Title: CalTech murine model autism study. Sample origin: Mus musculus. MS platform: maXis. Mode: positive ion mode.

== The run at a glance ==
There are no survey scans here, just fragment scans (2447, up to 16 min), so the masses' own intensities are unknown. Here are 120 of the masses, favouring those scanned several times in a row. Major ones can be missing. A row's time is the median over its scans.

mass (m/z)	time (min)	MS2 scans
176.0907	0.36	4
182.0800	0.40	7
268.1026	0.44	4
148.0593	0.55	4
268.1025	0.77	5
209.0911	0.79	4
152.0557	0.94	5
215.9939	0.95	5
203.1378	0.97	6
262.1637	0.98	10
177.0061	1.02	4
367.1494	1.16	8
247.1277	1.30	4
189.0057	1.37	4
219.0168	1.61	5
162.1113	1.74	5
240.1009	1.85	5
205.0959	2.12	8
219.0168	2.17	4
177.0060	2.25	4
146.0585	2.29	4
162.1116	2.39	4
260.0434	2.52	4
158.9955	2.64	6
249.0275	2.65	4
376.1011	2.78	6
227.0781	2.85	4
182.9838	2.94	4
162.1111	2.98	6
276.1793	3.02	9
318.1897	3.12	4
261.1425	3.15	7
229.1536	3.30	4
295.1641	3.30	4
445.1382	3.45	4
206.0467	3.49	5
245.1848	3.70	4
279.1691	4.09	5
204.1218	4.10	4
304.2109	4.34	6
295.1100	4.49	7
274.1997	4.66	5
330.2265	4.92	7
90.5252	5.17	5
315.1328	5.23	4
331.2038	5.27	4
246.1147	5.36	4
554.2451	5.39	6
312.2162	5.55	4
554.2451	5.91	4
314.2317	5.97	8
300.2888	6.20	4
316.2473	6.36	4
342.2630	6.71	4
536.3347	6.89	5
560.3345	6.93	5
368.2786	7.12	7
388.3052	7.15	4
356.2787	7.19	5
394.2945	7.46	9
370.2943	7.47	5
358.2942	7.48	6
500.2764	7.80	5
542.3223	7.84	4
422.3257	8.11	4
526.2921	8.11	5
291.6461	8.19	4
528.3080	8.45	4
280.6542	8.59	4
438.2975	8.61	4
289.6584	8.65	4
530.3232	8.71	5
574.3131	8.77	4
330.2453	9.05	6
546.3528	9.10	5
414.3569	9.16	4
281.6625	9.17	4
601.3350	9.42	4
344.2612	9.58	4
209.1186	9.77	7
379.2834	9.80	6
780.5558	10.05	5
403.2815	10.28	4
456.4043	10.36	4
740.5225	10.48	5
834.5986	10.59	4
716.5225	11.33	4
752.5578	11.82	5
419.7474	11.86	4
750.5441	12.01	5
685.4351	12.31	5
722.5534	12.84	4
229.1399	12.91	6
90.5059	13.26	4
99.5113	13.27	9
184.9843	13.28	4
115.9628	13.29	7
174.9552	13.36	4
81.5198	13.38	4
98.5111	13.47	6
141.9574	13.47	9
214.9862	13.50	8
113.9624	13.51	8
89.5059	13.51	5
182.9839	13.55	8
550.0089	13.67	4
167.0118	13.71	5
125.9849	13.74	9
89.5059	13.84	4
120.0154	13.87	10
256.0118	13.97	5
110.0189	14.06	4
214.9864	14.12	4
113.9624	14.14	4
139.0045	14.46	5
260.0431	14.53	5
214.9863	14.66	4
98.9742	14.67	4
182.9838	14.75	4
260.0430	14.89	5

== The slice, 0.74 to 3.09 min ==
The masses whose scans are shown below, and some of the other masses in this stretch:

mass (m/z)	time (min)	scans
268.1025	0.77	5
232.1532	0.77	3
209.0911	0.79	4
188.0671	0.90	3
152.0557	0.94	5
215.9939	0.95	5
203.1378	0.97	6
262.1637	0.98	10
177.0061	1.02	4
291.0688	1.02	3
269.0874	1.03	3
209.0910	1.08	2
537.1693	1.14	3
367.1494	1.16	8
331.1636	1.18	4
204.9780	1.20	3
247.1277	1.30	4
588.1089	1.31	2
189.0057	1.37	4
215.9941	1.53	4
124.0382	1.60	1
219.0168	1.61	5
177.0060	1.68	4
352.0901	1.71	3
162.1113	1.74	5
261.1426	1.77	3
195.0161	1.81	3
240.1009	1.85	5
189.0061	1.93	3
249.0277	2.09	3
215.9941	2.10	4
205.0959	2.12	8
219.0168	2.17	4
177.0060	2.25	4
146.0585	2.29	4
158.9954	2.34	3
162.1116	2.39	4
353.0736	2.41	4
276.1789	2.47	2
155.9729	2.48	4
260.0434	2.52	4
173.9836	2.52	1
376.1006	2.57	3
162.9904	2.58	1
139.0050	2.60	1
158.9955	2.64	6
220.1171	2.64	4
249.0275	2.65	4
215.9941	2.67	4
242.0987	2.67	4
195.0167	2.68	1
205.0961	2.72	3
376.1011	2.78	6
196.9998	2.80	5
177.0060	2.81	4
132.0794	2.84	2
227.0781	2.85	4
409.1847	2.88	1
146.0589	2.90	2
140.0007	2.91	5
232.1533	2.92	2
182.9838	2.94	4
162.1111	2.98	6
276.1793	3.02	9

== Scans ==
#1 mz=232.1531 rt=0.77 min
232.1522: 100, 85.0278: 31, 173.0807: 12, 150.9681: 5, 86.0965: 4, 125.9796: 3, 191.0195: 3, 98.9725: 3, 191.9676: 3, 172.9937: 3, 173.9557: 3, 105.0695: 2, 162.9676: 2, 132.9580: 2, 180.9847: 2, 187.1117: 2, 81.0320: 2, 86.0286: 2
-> The ion is C11H22NO4+. (p = 0.99).
Annotated peaks:
m/z 81.0320 C5H5O+
m/z 85.0278 C4H5O2+
m/z 86.0965 C5H12N+
m/z 105.0695 C8H9+
m/z 173.0807 C8H13O4+
m/z 232.1522 C11H22NO4+ precursor

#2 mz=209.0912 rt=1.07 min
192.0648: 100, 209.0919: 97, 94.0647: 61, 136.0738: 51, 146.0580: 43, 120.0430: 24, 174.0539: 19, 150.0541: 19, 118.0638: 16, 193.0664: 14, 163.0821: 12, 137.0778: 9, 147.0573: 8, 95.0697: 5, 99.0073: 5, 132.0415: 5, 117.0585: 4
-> Level 2: Kynurenine | C10H12N2O3 | [M+H]+ | NC(CC(=O)c1ccccc1N)C(=O)O. Belongs to Organic oxygen compounds > Organooxygen compounds.
Annotated peaks:
m/z 94.0647 C6H8N+
m/z 99.0073 C4H3O3+
m/z 118.0638 C8H8N+
m/z 120.0430 C7H6NO+
m/z 136.0738 C8H10NO+
m/z 146.0580 C9H8NO+
m/z 150.0541 C8H8NO2+
m/z 174.0539 C10H8NO2+
m/z 192.0648 C10H10NO3+
m/z 209.0919 C10H13N2O3+ precursor

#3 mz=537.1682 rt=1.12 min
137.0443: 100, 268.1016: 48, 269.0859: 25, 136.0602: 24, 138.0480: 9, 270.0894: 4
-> The ion is C20H25N8O10+. (p = 0.91) Likely class: Purine nucleosides.

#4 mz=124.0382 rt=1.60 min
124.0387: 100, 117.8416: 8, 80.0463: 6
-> Best ion formula, uncertain: C6H6NO2+. This scan alone may not settle the call.

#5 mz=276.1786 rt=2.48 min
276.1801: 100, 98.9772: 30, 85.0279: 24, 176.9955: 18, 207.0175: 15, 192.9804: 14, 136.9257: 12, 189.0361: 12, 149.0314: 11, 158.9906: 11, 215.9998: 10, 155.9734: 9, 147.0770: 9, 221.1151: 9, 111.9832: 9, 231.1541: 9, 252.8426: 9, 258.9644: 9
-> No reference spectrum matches. No confident formula. Low-mass fragments fit 85.0279 C4H5O2+.

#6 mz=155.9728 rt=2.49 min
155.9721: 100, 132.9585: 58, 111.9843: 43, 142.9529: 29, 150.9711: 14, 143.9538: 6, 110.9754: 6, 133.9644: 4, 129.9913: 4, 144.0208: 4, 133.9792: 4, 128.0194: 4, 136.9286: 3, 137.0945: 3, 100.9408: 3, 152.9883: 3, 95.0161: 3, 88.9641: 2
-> Likely inorganic or metal-containing ion. (p = 0.80)

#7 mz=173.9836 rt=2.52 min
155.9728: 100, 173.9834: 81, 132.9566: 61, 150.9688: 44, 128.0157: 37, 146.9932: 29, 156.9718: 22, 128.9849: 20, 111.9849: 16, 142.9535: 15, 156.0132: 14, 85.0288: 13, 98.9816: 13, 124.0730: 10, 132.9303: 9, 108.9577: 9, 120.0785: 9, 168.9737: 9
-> Likely inorganic or metal-containing ion. (p = 0.80)

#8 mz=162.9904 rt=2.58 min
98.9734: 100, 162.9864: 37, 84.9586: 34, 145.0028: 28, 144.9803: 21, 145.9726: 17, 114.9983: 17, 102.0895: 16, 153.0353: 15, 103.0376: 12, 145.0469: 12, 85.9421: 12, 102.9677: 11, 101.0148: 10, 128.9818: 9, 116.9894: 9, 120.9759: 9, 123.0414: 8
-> Likely inorganic or metal-containing ion. This scan alone may not settle the call. (p = 0.76)

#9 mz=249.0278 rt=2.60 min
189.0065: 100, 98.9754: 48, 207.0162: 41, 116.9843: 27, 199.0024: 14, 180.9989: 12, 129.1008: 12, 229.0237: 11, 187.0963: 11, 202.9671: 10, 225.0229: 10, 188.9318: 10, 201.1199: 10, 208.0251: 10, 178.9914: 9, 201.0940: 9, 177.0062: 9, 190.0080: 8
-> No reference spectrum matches. No confident formula. Losses from the precursor: C2H2O to 207.0162, C2H4O2 to 189.0065, C5H8O4 to 116.9843.

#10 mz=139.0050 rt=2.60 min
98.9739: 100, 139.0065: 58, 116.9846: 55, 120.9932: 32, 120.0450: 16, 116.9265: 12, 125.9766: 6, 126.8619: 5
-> Best ion formula, uncertain: C3H7O4S+.

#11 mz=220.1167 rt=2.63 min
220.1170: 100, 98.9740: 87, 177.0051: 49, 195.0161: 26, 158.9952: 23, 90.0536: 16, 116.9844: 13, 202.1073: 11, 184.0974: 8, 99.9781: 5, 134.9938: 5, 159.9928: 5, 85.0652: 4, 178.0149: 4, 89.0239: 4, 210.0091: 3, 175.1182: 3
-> The ion is C9H18NO5+. Some main peaks are unassigned, so the spectrum may be mixed.

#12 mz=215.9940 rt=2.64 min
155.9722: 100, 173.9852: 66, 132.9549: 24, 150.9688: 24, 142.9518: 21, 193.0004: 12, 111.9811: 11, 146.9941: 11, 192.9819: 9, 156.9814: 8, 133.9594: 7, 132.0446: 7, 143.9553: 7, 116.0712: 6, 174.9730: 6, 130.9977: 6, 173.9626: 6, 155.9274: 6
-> Likely inorganic or metal-containing ion. (p = 0.80)

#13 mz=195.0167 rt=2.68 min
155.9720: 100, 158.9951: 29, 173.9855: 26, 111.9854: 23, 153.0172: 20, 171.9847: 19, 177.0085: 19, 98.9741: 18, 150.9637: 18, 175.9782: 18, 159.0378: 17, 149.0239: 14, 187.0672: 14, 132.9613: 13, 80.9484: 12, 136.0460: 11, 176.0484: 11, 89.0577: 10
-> Likely inorganic or metal-containing ion. This scan alone may not settle the call. (p = 0.76)

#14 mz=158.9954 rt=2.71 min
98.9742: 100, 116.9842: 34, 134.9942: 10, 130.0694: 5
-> Likely inorganic or metal-containing ion. (p = 0.80)

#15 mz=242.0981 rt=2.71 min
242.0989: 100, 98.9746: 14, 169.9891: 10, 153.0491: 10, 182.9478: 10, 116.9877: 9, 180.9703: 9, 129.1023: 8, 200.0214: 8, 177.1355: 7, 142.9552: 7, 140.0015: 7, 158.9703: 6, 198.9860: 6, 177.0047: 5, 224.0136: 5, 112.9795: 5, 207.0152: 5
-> The ion is C9H17NNaO5+. Another ion of the same compound would help confirm this.

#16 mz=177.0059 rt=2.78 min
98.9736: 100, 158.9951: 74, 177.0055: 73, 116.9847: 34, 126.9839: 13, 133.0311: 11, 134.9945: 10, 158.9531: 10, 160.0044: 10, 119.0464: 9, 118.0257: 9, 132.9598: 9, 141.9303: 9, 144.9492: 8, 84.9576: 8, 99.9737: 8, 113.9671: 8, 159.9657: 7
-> Likely inorganic or metal-containing ion. (p = 0.80)

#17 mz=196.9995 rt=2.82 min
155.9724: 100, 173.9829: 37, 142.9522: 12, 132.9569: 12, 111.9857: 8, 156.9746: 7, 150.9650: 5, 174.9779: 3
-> Likely inorganic or metal-containing ion. (p = 0.80)

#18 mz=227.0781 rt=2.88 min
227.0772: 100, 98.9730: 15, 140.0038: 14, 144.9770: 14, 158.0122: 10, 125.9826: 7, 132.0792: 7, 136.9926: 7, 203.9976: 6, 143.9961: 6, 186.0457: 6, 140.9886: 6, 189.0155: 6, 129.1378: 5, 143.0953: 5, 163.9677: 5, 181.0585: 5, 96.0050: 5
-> The ion is C11H12N2NaO2+. Another ion of the same compound would help confirm this.

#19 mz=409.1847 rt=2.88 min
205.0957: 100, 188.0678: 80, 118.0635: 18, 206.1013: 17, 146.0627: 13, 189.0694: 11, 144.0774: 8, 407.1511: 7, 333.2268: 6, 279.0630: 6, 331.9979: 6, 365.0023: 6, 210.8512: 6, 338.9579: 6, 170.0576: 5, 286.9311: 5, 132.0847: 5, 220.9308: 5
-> Best ion formula, uncertain: C22H25N4O4+. (p = 0.84).
Annotated peaks:
m/z 118.0635 C8H8N+
m/z 205.0957 C11H13N2O2+
m/z 279.0630 C17H11O4+

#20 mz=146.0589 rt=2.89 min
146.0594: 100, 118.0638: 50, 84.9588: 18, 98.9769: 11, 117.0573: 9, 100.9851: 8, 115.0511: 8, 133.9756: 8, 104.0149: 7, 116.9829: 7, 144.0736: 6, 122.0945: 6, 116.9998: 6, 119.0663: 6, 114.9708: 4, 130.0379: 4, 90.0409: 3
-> The ion is C9H8NO+. This scan alone may not settle the call.

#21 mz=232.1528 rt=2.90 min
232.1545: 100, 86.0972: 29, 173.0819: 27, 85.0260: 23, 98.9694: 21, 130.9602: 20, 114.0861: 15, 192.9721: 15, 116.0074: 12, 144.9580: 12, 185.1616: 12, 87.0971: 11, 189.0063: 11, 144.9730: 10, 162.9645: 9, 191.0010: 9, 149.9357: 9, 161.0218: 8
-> The ion is C11H22NO4+. This scan alone may not settle the call.

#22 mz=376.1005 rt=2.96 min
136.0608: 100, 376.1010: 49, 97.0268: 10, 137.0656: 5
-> Ion C12H19N5O7P+, likely [M+H]+ of C12H18N5O7P; structure open. (p = 0.97). Likely class: Purine nucleotides.
Annotated peaks:
m/z 97.0268 C5H5O2+
m/z 136.0608 C5H6N5+
m/z 376.1010 C12H19N5O7P+ precursor
Candidates for C12H18N5O7P [M+H]+, with the chance of each:
CCOP(=O)(O)OCC1OC(n2cnc3c(N)ncnc32)C(O)C1O (0.26)
none of these (0.74)

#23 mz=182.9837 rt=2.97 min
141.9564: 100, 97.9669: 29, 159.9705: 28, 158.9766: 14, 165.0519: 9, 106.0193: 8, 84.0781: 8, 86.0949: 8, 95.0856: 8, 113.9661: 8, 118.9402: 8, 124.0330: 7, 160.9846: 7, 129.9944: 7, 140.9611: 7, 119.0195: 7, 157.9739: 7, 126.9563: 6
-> Likely inorganic or metal-containing ion. (p = 0.80)

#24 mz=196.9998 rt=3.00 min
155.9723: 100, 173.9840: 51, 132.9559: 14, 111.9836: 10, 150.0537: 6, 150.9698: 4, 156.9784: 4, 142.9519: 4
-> Likely inorganic or metal-containing ion. (p = 0.80)

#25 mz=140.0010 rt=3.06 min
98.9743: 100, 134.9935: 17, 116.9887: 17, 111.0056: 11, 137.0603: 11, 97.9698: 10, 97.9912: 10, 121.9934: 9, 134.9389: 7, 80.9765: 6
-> Likely inorganic or metal-containing ion. (p = 0.80)

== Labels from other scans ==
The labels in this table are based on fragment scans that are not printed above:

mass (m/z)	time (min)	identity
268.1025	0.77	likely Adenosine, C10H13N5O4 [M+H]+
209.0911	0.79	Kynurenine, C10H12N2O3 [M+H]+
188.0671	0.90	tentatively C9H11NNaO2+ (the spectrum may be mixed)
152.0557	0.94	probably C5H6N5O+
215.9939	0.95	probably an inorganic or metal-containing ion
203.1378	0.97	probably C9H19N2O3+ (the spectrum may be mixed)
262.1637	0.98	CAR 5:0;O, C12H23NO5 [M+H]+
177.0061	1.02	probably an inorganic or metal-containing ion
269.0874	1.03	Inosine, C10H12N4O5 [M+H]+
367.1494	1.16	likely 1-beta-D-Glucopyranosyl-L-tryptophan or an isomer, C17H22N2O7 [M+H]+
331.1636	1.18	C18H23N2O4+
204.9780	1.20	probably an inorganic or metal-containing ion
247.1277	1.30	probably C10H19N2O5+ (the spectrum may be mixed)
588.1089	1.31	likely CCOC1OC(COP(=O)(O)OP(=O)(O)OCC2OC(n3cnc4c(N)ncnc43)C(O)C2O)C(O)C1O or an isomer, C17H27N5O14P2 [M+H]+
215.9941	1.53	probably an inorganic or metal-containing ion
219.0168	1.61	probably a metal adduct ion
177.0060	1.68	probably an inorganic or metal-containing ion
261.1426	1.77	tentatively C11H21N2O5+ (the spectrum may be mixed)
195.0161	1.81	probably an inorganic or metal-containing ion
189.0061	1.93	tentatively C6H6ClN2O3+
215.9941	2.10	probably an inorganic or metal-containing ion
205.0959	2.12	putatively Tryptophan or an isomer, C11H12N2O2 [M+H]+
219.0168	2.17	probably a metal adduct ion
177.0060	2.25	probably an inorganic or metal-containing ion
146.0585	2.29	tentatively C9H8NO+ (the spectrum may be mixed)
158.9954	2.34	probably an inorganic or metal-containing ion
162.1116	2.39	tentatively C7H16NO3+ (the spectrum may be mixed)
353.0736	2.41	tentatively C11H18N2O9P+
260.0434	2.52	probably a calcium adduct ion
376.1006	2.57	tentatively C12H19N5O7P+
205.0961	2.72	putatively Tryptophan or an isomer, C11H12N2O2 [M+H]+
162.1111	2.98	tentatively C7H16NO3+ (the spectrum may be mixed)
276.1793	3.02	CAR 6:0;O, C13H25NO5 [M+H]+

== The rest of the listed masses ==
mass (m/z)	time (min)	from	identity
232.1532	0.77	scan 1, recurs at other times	C11H22NO4+ (perhaps background, or a peak's tail)
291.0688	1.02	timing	probably [M+Na]+ of the molecule that gives 269.0874 (Inosine)
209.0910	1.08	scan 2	putatively Kynurenine, C10H12N2O3 [M+H]+
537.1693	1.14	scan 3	C20H25N8O10+
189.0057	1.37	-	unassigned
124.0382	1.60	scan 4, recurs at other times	tentatively C6H6NO2+ (perhaps background, or a peak's tail)
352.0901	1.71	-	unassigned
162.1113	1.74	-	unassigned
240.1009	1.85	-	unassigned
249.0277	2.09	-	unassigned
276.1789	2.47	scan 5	unassigned
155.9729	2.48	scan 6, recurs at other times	probably an inorganic or metal-containing ion (perhaps background, or a peak's tail)
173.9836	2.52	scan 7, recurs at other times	probably an inorganic or metal-containing ion (perhaps background, or a peak's tail)
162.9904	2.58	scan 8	probably an inorganic or metal-containing ion
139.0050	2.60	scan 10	tentatively C3H7O4S+
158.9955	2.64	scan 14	probably an inorganic or metal-containing ion
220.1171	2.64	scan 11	probably C9H18NO5+ (the spectrum may be mixed)
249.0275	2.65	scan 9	unassigned
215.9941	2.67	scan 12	probably an inorganic or metal-containing ion
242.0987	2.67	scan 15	probably C9H17NNaO5+
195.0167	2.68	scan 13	probably an inorganic or metal-containing ion
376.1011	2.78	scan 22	probably C12H18N5O7P [M+H]+
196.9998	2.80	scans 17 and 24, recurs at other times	probably an inorganic or metal-containing ion (perhaps background, or a peak's tail)
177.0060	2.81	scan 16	probably an inorganic or metal-containing ion
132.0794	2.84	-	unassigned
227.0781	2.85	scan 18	probably C11H12N2NaO2+
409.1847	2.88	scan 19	tentatively C22H25N4O4+
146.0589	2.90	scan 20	probably C9H8NO+
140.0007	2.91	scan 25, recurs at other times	probably an inorganic or metal-containing ion (perhaps background, or a peak's tail)
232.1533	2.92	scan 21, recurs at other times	probably C11H22NO4+ (perhaps background, or a peak's tail)
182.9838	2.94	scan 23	probably an inorganic or metal-containing ion

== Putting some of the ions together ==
- At 1.03 min, 2 masses probably come from one molecule, Inosine (C10H12N4O5): 269.0874 [M+H]+ and 291.0688 [M+Na]+.